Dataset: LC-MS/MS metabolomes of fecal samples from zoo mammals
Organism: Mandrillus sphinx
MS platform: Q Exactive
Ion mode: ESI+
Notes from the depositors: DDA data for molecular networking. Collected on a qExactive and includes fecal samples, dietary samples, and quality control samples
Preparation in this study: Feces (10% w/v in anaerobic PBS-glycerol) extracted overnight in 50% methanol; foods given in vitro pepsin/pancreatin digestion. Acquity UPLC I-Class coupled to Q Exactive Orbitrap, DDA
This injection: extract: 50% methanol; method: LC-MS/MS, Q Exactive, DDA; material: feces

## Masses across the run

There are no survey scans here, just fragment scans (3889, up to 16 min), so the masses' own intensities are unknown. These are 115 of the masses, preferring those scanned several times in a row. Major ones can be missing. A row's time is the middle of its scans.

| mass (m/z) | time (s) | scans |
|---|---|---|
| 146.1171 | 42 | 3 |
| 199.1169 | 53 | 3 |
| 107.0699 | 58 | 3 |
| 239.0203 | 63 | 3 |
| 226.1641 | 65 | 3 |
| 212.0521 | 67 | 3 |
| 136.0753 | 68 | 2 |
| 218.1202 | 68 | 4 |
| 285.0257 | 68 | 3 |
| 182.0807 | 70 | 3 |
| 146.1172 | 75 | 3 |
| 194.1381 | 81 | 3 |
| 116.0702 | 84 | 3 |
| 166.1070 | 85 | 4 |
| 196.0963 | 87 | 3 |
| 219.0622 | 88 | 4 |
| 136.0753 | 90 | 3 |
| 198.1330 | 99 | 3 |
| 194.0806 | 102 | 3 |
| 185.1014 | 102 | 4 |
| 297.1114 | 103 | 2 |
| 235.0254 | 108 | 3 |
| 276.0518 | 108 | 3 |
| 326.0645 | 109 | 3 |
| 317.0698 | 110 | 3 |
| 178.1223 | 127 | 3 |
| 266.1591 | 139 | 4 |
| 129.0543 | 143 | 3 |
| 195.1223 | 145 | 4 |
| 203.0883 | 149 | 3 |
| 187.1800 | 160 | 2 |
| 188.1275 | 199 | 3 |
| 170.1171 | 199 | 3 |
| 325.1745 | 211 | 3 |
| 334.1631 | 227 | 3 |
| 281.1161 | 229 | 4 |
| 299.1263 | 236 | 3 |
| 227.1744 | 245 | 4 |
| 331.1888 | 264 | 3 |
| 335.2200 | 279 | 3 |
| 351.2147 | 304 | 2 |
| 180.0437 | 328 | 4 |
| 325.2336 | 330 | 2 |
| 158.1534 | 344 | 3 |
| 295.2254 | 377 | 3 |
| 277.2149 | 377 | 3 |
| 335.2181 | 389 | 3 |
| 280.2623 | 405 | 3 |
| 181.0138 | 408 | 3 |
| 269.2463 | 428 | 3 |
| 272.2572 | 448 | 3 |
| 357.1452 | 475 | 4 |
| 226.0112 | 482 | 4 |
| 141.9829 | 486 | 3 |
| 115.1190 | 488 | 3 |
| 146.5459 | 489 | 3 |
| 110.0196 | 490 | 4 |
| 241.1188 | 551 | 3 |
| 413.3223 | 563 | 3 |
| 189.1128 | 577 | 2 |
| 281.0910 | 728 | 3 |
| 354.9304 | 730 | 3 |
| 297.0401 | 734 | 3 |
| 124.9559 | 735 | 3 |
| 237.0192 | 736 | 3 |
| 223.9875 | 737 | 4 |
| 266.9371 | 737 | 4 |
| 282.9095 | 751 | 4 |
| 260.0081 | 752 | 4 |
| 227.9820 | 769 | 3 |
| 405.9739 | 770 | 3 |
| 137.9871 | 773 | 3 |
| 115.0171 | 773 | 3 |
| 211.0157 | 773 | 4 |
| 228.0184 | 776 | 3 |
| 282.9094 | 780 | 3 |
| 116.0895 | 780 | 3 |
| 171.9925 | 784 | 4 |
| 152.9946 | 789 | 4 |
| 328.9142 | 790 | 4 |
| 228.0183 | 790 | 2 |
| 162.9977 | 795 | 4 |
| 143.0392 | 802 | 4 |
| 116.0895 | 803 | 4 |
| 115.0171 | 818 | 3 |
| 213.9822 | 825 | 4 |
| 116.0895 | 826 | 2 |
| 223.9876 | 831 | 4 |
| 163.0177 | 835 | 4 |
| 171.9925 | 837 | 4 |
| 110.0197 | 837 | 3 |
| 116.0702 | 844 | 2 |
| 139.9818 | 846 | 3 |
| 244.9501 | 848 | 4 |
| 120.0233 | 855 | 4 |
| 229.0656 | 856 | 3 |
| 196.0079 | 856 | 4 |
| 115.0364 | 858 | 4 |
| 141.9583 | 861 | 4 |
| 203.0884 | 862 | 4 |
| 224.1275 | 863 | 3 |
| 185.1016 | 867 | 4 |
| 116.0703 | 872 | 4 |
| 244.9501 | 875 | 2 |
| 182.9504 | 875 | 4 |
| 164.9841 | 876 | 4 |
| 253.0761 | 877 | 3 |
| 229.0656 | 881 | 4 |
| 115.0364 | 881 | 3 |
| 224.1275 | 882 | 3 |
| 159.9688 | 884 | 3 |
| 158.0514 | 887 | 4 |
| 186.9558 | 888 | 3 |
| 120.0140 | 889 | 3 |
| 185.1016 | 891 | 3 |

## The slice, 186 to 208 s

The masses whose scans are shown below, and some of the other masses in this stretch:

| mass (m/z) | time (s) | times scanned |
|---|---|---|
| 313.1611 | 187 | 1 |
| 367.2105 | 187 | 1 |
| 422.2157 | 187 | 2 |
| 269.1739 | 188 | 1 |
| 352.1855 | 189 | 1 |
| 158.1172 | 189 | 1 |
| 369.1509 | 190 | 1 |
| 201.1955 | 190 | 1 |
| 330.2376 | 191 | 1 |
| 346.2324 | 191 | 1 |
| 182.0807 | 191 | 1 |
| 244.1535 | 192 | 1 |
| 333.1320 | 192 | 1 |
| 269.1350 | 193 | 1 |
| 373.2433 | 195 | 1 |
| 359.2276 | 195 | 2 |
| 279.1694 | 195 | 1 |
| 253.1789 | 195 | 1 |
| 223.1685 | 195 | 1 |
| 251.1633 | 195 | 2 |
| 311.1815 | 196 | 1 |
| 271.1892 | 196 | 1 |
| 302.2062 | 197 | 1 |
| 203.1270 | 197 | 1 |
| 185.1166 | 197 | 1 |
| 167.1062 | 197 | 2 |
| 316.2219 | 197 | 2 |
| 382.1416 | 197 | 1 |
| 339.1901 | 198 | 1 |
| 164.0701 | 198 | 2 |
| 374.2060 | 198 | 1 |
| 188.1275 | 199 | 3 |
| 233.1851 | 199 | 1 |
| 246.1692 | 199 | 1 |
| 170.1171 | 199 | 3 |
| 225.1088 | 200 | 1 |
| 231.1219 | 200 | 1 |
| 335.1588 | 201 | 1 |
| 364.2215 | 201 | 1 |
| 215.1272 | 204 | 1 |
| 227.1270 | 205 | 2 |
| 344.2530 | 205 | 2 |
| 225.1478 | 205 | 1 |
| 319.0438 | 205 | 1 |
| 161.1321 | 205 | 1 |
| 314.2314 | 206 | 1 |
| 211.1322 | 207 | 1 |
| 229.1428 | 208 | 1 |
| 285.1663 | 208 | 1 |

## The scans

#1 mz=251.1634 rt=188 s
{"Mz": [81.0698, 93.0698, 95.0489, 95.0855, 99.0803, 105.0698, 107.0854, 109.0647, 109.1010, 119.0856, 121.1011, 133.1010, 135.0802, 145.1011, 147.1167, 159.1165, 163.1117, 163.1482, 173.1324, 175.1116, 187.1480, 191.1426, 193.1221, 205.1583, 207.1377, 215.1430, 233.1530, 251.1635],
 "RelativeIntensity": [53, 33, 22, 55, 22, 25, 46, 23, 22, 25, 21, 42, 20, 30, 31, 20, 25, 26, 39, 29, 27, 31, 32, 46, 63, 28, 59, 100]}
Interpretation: Ion formula C15H23O3+; adduct and structure open.
Peak formulas, by exact mass: 251.1635 C15H23O3+ (precursor); 233.1530 C15H21O2+ (H2O lost); 215.1430 C15H19O+ (2 H2O lost); 207.1377 C13H19O2+ (C2H4O lost); 205.1583 C14H21O+ (CH2O2 lost); 193.1221 C12H17O2+ (C3H6O lost); 191.1426 C13H19O+ (C2H4O2 lost); 187.1480 C14H19+ (CH2O2 + H2O lost); 175.1116 C12H15O+ (C3H8O2 lost); 173.1324 C13H17+ (C2H6O3 lost); 163.1482 C12H19+ (C3H4O3 lost); 163.1117 C11H15O+ (C4H8O2 lost); 159.1165 C12H15+ (C3H8O3 lost); 147.1167 C11H15+; 145.1011 C11H13+; 135.0802 C9H11O+; 133.1010 C10H13+; 121.1011 C9H13+; 119.0856 C9H11+; 109.1010 C8H13+; 109.0647 C7H9O+; 107.0854 C8H11+; 105.0698 C8H9+; 99.0803 C6H11O+; 95.0855 C7H11+; 95.0489 C6H7O+; 93.0698 C7H9+; 81.0698 C6H9+

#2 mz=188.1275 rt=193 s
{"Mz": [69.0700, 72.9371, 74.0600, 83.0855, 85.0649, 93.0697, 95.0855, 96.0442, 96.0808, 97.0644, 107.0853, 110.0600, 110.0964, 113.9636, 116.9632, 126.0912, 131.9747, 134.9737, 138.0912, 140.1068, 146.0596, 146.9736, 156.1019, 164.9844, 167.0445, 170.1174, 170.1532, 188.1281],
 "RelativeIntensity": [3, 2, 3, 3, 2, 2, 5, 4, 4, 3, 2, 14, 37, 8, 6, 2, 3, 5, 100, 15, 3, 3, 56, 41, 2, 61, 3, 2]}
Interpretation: C9H18NO3+; most likely C9H17NO3 as [M+H]+. No structure assigned.
Peak formulas, by exact mass: 188.1281 C9H18NO3+ (precursor); 170.1174 C9H16NO2+ (H2O lost); 156.1019 C8H14NO2+ (CH4O lost); 140.1068 C8H14NO+ (CH4O2 lost); 138.0912 C8H12NO+; 110.0964 C7H12N+ (C2H6O3 lost); 110.0600 C6H8NO+; 96.0808 C6H10N+ (C3H8O3 lost); 95.0855 C7H11+ (C2H7NO3 lost)

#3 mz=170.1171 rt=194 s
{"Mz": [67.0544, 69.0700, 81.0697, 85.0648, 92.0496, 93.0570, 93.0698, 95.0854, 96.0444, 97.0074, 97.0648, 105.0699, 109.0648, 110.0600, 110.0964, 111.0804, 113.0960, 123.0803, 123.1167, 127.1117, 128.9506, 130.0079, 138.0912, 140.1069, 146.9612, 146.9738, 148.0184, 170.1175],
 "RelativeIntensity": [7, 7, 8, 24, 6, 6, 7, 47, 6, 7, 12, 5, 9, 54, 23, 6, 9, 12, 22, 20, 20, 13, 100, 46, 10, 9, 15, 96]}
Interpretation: Ion formula C9H16NO2+; adduct and structure open.
Peak formulas, by exact mass: 170.1175 C9H16NO2+ (precursor); 140.1069 C8H14NO+ (CH2O lost); 138.0912 C8H12NO+ (CH4O lost); 127.1117 C8H15O+ (HNCO lost); 123.0803 C8H11O+ (CH5NO lost); 113.0960 C7H13O+ (C2H3NO lost); 111.0804 C7H11O+ (C2H5NO lost); 110.0964 C7H12N+ (C2H4O2 lost); 110.0600 C6H8NO+ (C3H8O lost); 109.0648 C7H9O+ (C2H7NO lost); 105.0699 C8H9+; 97.0648 C6H9O+ (C3H7NO lost); 96.0444 C5H6NO+ (C4H10O lost); 95.0854 C7H11+ (C2H5NO2 lost); 93.0698 C7H9+ (C2H7NO2 lost); 92.0496 C6H6N+; 85.0648 C5H9O+ (C4H7NO lost); 81.0697 C6H9+ (C3H7NO2 lost); 69.0700 C5H9+; 67.0544 C5H7+

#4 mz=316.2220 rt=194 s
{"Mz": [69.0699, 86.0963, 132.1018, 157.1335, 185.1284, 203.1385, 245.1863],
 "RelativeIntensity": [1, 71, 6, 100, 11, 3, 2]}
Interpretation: C15H30N3O4+; most likely C15H29N3O4 as [M+H]+. No structure assigned.
Possible structures for C15H29N3O4 [M+H]+ (probability): Ala-Ile-Ile, CCC(C)C(NC(=O)C(NC(=O)C(C)N)C(C)CC)C(=O)O: 8%; Ala-Ile-Leu, CCC(C)C(NC(=O)C(C)N)C(=O)NC(CC(C)C)C(=O)O: 6%; Ala-Leu-Ile, CCC(C)C(NC(=O)C(CC(C)C)NC(=O)C(C)N)C(=O)O: 5%; Ala-Leu-Leu, CC(C)CC(NC(=O)C(CC(C)C)NC(=O)C(C)N)C(=O)O: 3%; not listed: 78%
Peak formulas, by exact mass: 185.1284 C9H17N2O2+; 157.1335 C8H17N2O+; 132.1018 C6H14NO2+; 86.0963 C5H12N+

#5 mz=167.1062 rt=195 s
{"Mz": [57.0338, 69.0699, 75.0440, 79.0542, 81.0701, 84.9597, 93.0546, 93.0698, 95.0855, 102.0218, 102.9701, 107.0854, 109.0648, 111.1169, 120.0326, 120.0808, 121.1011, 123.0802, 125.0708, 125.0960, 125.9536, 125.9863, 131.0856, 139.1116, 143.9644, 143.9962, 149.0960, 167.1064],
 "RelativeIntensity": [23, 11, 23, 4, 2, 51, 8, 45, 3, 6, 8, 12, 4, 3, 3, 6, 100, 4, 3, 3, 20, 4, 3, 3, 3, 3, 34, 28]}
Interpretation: Ion formula C10H15O2+; adduct and structure open.
Possible structures for C10H14O2 [M+H]+ (probability): 3,6-dimethyl-3a,4,7,7a-tetrahydro-3H-1-benzofuran-2-one, CC1=CCC2C(C1)OC(=O)C2C: 10%; Nepetalactone, CC1=COC(=O)C2C(C)CCC12: 4%; CC1=CCC2C(C)C(=O)OCC12: 3%; not listed: 83%
Peak formulas, by exact mass: 167.1064 C10H15O2+ (precursor); 149.0960 C10H13O+ (H2O lost); 123.0802 C8H11O+ (C2H4O lost); 121.1011 C9H13+ (CH2O2 lost); 109.0648 C7H9O+ (C3H6O lost); 107.0854 C8H11+ (C2H4O2 lost); 93.0698 C7H9+ (C3H6O2 lost); 79.0542 C6H7+ (C4H8O2 lost); 75.0440 C3H7O2+ (C7H8 lost); 69.0699 C5H9+ (C5H6O2 lost); 57.0338 C3H5O+

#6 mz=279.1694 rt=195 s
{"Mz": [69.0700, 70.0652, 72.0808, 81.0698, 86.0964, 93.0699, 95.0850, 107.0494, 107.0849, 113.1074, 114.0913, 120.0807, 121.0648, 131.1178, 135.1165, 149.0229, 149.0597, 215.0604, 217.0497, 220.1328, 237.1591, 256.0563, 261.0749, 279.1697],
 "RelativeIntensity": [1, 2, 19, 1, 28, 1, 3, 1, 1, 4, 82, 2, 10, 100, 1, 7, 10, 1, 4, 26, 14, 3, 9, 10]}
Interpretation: C15H23N2O3+; most likely C15H22N2O3 as [M+H]+. No structure assigned. Likely class: Phenols.
Possible structures for C15H22N2O3 [M+H]+ (probability): CC(=O)NCCCCNC(=O)CCc1ccccc1O (in silico): 13%; CC(=O)NCCCCNC(=O)CCc1ccc(O)cc1 (in silico): 3%; not listed: 84%
Peak formulas, by exact mass: 279.1697 C15H23N2O3+ (precursor); 237.1591 C13H21N2O2+ (C2H2O lost); 220.1328 C13H18NO2+ (C2H5NO lost); 149.0597 C9H9O2+; 149.0229 C8H5O3+; 131.1178 C6H15N2O+; 121.0648 C8H9O+; 114.0913 C6H12NO+; 113.1074 C6H13N2+; 86.0964 C5H12N+; 72.0808 C4H10N+

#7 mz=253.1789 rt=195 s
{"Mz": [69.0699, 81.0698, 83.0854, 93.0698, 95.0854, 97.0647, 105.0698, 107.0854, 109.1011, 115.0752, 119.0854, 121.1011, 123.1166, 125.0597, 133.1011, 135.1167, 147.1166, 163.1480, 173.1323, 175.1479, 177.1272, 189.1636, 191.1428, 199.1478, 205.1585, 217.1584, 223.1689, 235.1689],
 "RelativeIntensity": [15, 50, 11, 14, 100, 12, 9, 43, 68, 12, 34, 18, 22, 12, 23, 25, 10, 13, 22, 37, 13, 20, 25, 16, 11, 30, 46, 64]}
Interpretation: C15H25O3+; most likely C15H24O3 as [M+H]+. No structure assigned.
Peak formulas, by exact mass: 235.1689 C15H23O2+ (H2O lost); 223.1689 C14H23O2+ (CH2O lost); 217.1584 C15H21O+ (2 H2O lost); 205.1585 C14H21O+ (CH4O2 lost); 199.1478 C15H19+ (3 H2O lost); 191.1428 C13H19O+ (C2H6O2 lost); 189.1636 C14H21+ (CH2O2 + H2O lost); 177.1272 C12H17O+ (C3H8O2 lost); 175.1479 C13H19+ (C2H6O3 lost); 173.1323 C13H17+; 163.1480 C12H19+ (C3H6O3 lost); 147.1166 C11H15+; 135.1167 C10H15+; 133.1011 C10H13+; 125.0597 C7H9O2+; 123.1166 C9H15+; 121.1011 C9H13+; 119.0854 C9H11+; 115.0752 C6H11O2+; 109.1011 C8H13+; 107.0854 C8H11+; 105.0698 C8H9+; 97.0647 C6H9O+; 95.0854 C7H11+; 93.0698 C7H9+; 83.0854 C6H11+; 81.0698 C6H9+; 69.0699 C5H9+

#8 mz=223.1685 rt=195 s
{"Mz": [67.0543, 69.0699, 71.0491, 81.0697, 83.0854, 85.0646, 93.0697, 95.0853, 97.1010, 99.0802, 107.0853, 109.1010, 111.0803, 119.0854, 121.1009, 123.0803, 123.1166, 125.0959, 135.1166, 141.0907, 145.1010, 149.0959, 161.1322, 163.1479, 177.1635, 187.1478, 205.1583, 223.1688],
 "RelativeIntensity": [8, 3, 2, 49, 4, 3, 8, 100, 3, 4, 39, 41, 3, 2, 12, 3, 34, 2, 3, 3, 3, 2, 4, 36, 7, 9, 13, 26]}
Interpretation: Ion formula C14H23O2+; adduct and structure open.
Peak formulas, by exact mass: 223.1688 C14H23O2+ (precursor); 205.1583 C14H21O+ (H2O lost); 187.1478 C14H19+ (2 H2O lost); 177.1635 C13H21+ (CH2O2 lost); 163.1479 C12H19+ (C2H4O2 lost); 161.1322 C12H17+ (C2H6O2 lost); 123.1166 C9H15+; 121.1009 C9H13+; 109.1010 C8H13+; 107.0853 C8H11+; 95.0853 C7H11+; 93.0697 C7H9+; 83.0854 C6H11+; 81.0697 C6H9+; 67.0543 C5H7+

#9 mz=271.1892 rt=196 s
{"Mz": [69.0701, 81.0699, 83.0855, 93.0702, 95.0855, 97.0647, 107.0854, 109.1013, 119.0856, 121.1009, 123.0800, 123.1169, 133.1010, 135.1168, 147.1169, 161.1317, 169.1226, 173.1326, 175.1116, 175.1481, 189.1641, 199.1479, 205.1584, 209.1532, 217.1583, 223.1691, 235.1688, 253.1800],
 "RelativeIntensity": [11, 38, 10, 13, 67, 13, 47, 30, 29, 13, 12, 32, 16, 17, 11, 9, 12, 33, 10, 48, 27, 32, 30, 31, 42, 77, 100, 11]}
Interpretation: C15H27O4+; most likely C15H26O4 as [M+H]+. No structure assigned.
Possible structures for C15H26O4 [M+H]+ (probability): CC1CCC2C(C)(C)CC(C)(CO)C2(O)C1C(=O)O: 5%; CC1(CO)C(O)CCC2(C)C1CCCC21OCCO1: 5%; not listed: 90%
Peak formulas, by exact mass: 253.1800 C15H25O3+ (H2O lost); 235.1688 C15H23O2+ (2 H2O lost); 223.1691 C14H23O2+ (CH4O2 lost); 217.1583 C15H21O+ (3 H2O lost); 209.1532 C13H21O2+ (C2H6O2 lost); 205.1584 C14H21O+; 199.1479 C15H19+; 189.1641 C14H21+; 175.1481 C13H19+; 175.1116 C12H15O+; 173.1326 C13H17+; 169.1226 C10H17O2+; 161.1317 C12H17+; 147.1169 C11H15+; 135.1168 C10H15+; 133.1010 C10H13+; 123.1169 C9H15+; 123.0800 C8H11O+; 121.1009 C9H13+; 119.0856 C9H11+; 109.1013 C8H13+; 107.0854 C8H11+; 97.0647 C6H9O+; 95.0855 C7H11+; 93.0702 C7H9+; 83.0855 C6H11+; 81.0699 C6H9+; 69.0701 C5H9+

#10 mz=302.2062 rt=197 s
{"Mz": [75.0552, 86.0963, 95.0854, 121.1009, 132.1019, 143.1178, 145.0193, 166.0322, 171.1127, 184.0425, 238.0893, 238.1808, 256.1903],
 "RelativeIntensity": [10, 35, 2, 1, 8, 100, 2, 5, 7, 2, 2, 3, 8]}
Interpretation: C14H28N3O4+; most likely C14H27N3O4 as [M+H]+. No structure assigned.
Possible structures for C14H27N3O4 [M+H]+ (probability): Gly-Ile-Ile, CCC(C)C(NC(=O)C(NC(=O)CN)C(C)CC)C(=O)O: 17%; Gly-Leu-Ile, CCC(C)C(NC(=O)C(CC(C)C)NC(=O)CN)C(=O)O: 5%; Gly-Ile-Leu, CCC(C)C(NC(=O)CN)C(=O)NC(CC(C)C)C(=O)O: 4%; not listed: 74%
Peak formulas, by exact mass: 171.1127 C8H15N2O2+; 143.1178 C7H15N2O+; 132.1019 C6H14NO2+; 86.0963 C5H12N+; 75.0552 C2H7N2O+

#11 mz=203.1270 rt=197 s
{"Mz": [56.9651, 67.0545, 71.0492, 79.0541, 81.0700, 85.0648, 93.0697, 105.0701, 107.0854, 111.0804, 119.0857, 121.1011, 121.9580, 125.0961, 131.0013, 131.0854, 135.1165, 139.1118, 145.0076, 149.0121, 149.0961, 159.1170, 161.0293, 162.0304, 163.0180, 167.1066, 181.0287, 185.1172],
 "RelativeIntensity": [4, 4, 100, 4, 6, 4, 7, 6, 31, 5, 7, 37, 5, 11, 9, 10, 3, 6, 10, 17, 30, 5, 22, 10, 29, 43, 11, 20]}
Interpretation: Ion formula C10H19O4+; adduct and structure open.
Peak formulas, by exact mass: 185.1172 C10H17O3+ (H2O lost); 167.1066 C10H15O2+ (2 H2O lost); 149.0961 C10H13O+ (3 H2O lost); 139.1118 C9H15O+ (CH2O2 + H2O lost); 131.0854 C10H11+; 125.0961 C8H13O+ (C2H6O3 lost); 121.1011 C9H13+; 119.0857 C9H11+; 111.0804 C7H11O+ (C3H8O3 lost); 107.0854 C8H11+; 105.0701 C8H9+; 93.0697 C7H9+; 81.0700 C6H9+; 71.0492 C4H7O+

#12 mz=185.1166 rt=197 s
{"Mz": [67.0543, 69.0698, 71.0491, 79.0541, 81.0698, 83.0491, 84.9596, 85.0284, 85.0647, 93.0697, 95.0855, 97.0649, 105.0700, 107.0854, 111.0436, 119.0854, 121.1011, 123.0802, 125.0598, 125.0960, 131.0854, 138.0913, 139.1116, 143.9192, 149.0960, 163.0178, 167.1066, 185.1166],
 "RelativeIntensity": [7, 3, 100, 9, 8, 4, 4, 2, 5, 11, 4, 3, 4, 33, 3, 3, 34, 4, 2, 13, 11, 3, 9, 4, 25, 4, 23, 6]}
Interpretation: Ion formula C10H17O3+; adduct and structure open.
Peak formulas, by exact mass: 185.1166 C10H17O3+ (precursor); 167.1066 C10H15O2+ (H2O lost); 149.0960 C10H13O+ (2 H2O lost); 139.1116 C9H15O+ (CH2O2 lost); 131.0854 C10H11+ (3 H2O lost); 125.0960 C8H13O+ (C2H4O2 lost); 121.1011 C9H13+ (CH2O2 + H2O lost); 107.0854 C8H11+ (C2H6O3 lost); 105.0700 C8H9+; 95.0855 C7H11+ (C3H6O3 lost); 93.0697 C7H9+ (C3H8O3 lost); 85.0647 C5H9O+; 81.0698 C6H9+; 79.0541 C6H7+; 71.0491 C4H7O+; 67.0543 C5H7+

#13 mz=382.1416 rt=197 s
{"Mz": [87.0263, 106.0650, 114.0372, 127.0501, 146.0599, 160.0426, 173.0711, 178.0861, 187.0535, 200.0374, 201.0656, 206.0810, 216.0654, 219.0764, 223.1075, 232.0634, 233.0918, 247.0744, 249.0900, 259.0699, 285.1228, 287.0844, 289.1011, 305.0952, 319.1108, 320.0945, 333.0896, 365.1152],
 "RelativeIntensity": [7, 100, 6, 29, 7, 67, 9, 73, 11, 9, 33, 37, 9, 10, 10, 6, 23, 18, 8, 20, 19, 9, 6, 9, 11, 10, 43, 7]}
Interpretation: C17H24N3O5S+; most likely C17H23N3O5S as [M+H]+. No structure assigned. Likely class: Carboxylic acids and derivatives.
Possible structures for C17H23N3O5S [M+H]+ (probability): COC(=O)C(NC(=O)C(N)c1ccccc1)C1NC(C(=O)O)C(C)(C)S1 (in silico): 14%; not listed: 86%
Peak formulas, by exact mass: 365.1152 C17H21N2O5S+ (NH3 lost); 333.0896 C16H17N2O4S+; 320.0945 C16H18NO4S+ (CH6N2O lost); 319.1108 C16H19N2O3S+ (CH5NO2 lost); 305.0952 C15H17N2O3S+ (C2H7NO2 lost); 289.1011 C15H17N2O2S+ (C2H7NO3 lost); 287.0844 C15H15N2O2S+; 285.1228 C16H17N2O3+; 249.0900 C9H17N2O4S+; 247.0744 C9H15N2O4S+; 233.0918 C12H13N2O3+; 232.0634 C9H14NO4S+; 223.1075 C11H15N2O3+; 219.0764 C11H11N2O3+; 206.0810 C11H12NO3+; 201.0656 C11H9N2O2+; 200.0374 C8H10NO3S+; 178.0861 C10H12NO2+; 173.0711 C10H9N2O+; 160.0426 C6H10NO2S+; 146.0599 C9H8NO+; 127.0501 C5H7N2O2+; 114.0372 C5H8NS+; 106.0650 C7H8N+; 87.0263 C4H7S+

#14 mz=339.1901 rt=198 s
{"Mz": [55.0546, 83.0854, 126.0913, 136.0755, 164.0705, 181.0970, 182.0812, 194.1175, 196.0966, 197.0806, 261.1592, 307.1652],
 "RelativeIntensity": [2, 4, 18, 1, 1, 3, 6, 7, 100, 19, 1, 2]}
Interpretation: Level 4: C17H26N2O5 | [M+H]+.
Peak formulas, by exact mass: 197.0806 C10H13O4+; 196.0966 C10H14NO3+; 194.1175 C11H16NO2+; 182.0812 C9H12NO3+; 126.0913 C7H12NO+; 83.0854 C6H11+

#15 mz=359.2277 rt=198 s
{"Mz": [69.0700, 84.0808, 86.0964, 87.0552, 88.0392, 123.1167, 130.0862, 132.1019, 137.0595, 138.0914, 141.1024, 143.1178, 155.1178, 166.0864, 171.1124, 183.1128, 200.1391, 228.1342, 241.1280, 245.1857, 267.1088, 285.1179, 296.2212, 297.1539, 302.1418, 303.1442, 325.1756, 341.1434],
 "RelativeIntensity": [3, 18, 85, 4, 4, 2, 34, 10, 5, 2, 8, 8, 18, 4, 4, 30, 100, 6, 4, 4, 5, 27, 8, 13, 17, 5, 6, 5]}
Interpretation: C16H31N4O5+; most likely C16H30N4O5 as [M+H]+. No structure assigned.
Peak formulas, by exact mass: 228.1342 C10H18N3O3+; 200.1391 C9H18N3O2+; 183.1128 C9H15N2O2+; 166.0864 C9H12NO2+; 155.1178 C8H15N2O+; 143.1178 C7H15N2O+; 141.1024 C7H13N2O+; 137.0595 C8H9O2+; 132.1019 C6H14NO2+; 130.0862 C6H12NO2+; 88.0392 C3H6NO2+; 87.0552 C3H7N2O+; 86.0964 C5H12N+; 84.0808 C5H10N+

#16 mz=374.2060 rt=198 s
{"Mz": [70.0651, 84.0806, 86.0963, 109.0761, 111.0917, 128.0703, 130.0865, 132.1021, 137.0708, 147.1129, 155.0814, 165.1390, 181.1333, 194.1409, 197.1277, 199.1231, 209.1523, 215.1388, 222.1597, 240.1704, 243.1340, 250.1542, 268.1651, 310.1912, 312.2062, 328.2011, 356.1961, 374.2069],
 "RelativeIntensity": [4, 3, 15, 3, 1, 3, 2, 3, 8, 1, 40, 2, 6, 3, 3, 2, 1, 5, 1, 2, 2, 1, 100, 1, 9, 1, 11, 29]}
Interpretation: Ion formula probably C20H28N3O4+. Another ion of the same compound would help confirm this.
Peak formulas, by exact mass: 374.2069 C20H28N3O4+ (precursor); 356.1961 C20H26N3O3+ (H2O lost); 312.2062 C19H26N3O+ (CH2O3 lost); 268.1651 C13H22N3O3+; 215.1388 C10H19N2O3+; 181.1333 C10H17N2O+; 155.0814 C7H11N2O2+; 137.0708 C7H9N2O+; 86.0963 C5H12N+; 70.0651 C4H8N+

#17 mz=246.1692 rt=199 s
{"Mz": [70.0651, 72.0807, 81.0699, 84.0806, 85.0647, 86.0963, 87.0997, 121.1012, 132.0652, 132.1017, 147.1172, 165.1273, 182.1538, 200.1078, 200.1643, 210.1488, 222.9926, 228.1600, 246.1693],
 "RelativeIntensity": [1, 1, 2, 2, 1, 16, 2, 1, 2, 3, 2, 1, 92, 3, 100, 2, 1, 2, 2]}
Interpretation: Ion formula C12H24NO4+; adduct and structure open. Likely class: Carboxylic acids and derivatives.
Peak formulas, by exact mass: 246.1693 C12H24NO4+ (precursor); 200.1643 C11H22NO2+ (CH2O2 lost); 182.1538 C11H20NO+ (CH2O2 + H2O lost); 86.0963 C5H12N+

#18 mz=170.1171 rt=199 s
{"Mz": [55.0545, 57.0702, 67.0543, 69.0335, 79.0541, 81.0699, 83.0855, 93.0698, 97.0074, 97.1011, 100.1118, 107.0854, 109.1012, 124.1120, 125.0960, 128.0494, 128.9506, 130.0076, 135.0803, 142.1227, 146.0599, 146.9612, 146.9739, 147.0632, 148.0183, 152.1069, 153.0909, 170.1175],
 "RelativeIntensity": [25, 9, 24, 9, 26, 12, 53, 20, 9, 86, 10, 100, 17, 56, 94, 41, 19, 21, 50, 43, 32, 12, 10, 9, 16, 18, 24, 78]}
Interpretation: Ion formula C9H16NO2+; adduct and structure open.
Peak formulas, by exact mass: 170.1175 C9H16NO2+ (precursor); 153.0909 C9H13O2+ (NH3 lost); 152.1069 C9H14NO+ (H2O lost); 142.1227 C8H16NO+ (CO lost); 135.0803 C9H11O+ (H2O + NH3 lost); 125.0960 C8H13O+ (CH3NO lost); 124.1120 C8H14N+ (CH2O2 lost); 109.1012 C8H13+ (CH3NO2 lost); 107.0854 C8H11+ (CH5NO2 lost); 100.1118 C6H14N+ (C3H2O2 lost); 97.1011 C7H13+ (C2H3NO2 lost); 93.0698 C7H9+ (C2H7NO2 lost); 83.0855 C6H11+ (C3H5NO2 lost); 81.0699 C6H9+ (C3H7NO2 lost); 79.0541 C6H7+ (C3H9NO2 lost); 69.0335 C4H5O+; 67.0543 C5H7+; 57.0702 C4H9+; 55.0545 C4H7+

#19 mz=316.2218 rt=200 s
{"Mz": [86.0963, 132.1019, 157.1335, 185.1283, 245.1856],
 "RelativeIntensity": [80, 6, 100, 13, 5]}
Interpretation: C15H30N3O4+; most likely C15H29N3O4 as [M+H]+. No structure assigned.
Possible structures for C15H29N3O4 [M+H]+ (probability): Ala-Ile-Ile, CCC(C)C(NC(=O)C(NC(=O)C(C)N)C(C)CC)C(=O)O: 8%; Ala-Ile-Leu, CCC(C)C(NC(=O)C(C)N)C(=O)NC(CC(C)C)C(=O)O: 6%; Ala-Leu-Ile, CCC(C)C(NC(=O)C(CC(C)C)NC(=O)C(C)N)C(=O)O: 5%; Ala-Leu-Leu, CC(C)CC(NC(=O)C(CC(C)C)NC(=O)C(C)N)C(=O)O: 3%; not listed: 78%
Peak formulas, by exact mass: 245.1856 C12H25N2O3+ (C3H5NO lost); 185.1283 C9H17N2O2+; 157.1335 C8H17N2O+; 132.1019 C6H14NO2+; 86.0963 C5H12N+

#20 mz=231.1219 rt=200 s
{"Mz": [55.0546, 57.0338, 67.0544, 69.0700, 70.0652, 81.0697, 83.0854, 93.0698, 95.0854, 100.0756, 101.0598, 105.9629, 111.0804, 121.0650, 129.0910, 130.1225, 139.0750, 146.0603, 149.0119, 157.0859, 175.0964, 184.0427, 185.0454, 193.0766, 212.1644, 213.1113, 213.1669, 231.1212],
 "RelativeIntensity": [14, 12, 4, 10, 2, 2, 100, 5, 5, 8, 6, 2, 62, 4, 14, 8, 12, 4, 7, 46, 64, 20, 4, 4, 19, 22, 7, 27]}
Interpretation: Ion formula C11H19O5+; adduct and structure open.
Possible structures for C11H18O5 [M+H]+ (probability): 8-(oxiran-2-ylmethoxy)-8-oxooctanoic acid, O=C(O)CCCCCCC(=O)OCC1CO1: 24%; O=C1CCCCCCC(=O)OC(CO)CO1 (in silico): 3%; not listed: 73%
Peak formulas, by exact mass: 231.1212 C11H19O5+ (precursor); 213.1113 C11H17O4+ (H2O lost); 175.0964 C8H15O4+ (C3H4O lost); 157.0859 C8H13O3+ (C3H6O2 lost); 139.0750 C8H11O2+ (C3H8O3 lost); 129.0910 C7H13O2+; 111.0804 C7H11O+; 101.0598 C5H9O2+; 95.0854 C7H11+; 93.0698 C7H9+; 83.0854 C6H11+; 69.0700 C5H9+; 57.0338 C3H5O+; 55.0546 C4H7+

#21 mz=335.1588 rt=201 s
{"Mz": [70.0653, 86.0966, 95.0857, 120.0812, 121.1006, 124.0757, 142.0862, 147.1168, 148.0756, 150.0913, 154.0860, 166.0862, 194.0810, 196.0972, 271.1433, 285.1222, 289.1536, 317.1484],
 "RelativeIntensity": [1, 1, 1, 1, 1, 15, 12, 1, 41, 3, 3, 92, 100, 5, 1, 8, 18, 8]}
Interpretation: Ion formula C17H23N2O5+; adduct and structure open.
Peak formulas, by exact mass: 317.1484 C17H21N2O4+ (H2O lost); 289.1536 C16H21N2O3+ (CH2O2 lost); 285.1222 C16H17N2O3+; 196.0972 C10H14NO3+; 194.0810 C10H12NO3+; 166.0862 C9H12NO2+; 148.0756 C9H10NO+; 142.0862 C7H12NO2+; 124.0757 C7H10NO+

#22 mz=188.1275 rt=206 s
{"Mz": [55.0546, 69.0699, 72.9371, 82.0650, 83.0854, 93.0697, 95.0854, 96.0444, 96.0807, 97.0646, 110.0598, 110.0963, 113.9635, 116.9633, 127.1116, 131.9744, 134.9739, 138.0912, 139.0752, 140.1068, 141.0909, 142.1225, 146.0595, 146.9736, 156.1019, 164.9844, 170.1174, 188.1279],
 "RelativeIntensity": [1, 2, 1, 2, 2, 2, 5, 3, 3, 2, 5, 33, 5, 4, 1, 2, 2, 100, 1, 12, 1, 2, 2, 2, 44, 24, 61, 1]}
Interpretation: C9H18NO3+; most likely C9H17NO3 as [M+H]+. No structure assigned.
Peak formulas, by exact mass: 188.1279 C9H18NO3+ (precursor); 170.1174 C9H16NO2+ (H2O lost); 156.1019 C8H14NO2+ (CH4O lost); 140.1068 C8H14NO+ (CH4O2 lost); 138.0912 C8H12NO+; 110.0963 C7H12N+ (C2H6O3 lost); 110.0598 C6H8NO+; 95.0854 C7H11+ (C2H7NO3 lost)

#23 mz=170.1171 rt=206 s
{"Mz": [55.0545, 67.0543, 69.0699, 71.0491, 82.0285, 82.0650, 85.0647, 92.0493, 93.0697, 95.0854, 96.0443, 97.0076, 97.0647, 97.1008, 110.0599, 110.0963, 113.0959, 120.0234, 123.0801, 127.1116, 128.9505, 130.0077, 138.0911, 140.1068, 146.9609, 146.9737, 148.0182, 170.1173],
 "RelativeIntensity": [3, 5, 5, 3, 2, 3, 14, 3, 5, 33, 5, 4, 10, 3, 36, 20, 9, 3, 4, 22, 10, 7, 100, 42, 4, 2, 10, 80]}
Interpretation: Ion formula C9H16NO2+; adduct and structure open.
Peak formulas, by exact mass: 170.1173 C9H16NO2+ (precursor); 140.1068 C8H14NO+ (CH2O lost); 138.0911 C8H12NO+ (CH4O lost); 127.1116 C8H15O+ (HNCO lost); 123.0801 C8H11O+ (CH5NO lost); 113.0959 C7H13O+ (C2H3NO lost); 110.0963 C7H12N+ (C2H4O2 lost); 110.0599 C6H8NO+ (C3H8O lost); 97.0647 C6H9O+ (C3H7NO lost); 96.0443 C5H6NO+ (C4H10O lost); 95.0854 C7H11+ (C2H5NO2 lost); 93.0697 C7H9+ (C2H7NO2 lost); 85.0647 C5H9O+ (C4H7NO lost); 69.0699 C5H9+; 67.0543 C5H7+

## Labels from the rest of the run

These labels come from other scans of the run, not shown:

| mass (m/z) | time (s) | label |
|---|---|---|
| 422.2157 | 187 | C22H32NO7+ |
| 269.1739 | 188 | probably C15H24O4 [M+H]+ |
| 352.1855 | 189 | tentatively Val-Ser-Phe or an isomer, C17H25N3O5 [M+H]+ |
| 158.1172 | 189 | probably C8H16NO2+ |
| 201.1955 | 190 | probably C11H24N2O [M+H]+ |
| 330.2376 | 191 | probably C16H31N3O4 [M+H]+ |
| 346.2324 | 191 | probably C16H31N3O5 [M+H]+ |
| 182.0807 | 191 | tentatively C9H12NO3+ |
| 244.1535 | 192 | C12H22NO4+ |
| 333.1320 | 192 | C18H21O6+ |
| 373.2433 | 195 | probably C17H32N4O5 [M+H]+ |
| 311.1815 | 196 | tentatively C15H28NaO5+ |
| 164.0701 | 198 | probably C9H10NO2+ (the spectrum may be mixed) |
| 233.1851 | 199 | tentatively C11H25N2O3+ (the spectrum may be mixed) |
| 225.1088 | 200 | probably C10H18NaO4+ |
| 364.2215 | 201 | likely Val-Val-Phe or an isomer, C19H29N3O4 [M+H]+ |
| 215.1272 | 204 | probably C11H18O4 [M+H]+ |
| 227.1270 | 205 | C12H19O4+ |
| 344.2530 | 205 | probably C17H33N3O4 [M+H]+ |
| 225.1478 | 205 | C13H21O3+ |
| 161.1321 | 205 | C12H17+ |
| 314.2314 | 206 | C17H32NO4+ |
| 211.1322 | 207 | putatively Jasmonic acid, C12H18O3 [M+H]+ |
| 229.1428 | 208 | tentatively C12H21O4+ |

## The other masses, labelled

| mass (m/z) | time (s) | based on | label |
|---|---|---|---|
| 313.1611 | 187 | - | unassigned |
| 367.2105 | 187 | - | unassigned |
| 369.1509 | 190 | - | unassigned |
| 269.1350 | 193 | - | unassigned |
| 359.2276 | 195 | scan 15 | probably C16H30N4O5 [M+H]+ |
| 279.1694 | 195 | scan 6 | probably C15H22N2O3 [M+H]+ |
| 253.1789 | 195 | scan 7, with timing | probably [M+H-H2O]+ of the molecule that gives 271.1892 (C15H26O4) |
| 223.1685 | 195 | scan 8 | C14H23O2+ |
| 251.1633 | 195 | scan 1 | C15H23O3+ |
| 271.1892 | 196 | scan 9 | probably C15H26O4 [M+H]+ |
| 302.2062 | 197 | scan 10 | probably C14H27N3O4 [M+H]+ |
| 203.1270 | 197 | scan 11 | C10H19O4+ |
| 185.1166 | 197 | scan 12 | C10H17O3+ |
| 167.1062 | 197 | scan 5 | C10H15O2+ |
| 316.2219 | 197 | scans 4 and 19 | probably C15H29N3O4 [M+H]+ |
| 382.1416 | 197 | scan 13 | probably C17H23N3O5S [M+H]+ |
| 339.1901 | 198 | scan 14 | probably C17H26N2O5 [M+H]+ |
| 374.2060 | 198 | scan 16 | tentatively C20H28N3O4+ |
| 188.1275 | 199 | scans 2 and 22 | probably C9H17NO3 [M+H]+ |
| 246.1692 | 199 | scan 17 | C12H24NO4+ |
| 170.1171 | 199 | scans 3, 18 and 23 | C9H16NO2+ |
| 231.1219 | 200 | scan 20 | C11H19O5+ |
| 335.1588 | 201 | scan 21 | C17H23N2O5+ |
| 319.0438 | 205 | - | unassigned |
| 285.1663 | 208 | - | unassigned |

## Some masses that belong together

- At 196 s, 2 masses probably come from one molecule, C15H26O4: 271.1892 [M+H]+ and 253.1789 [M+H-H2O]+.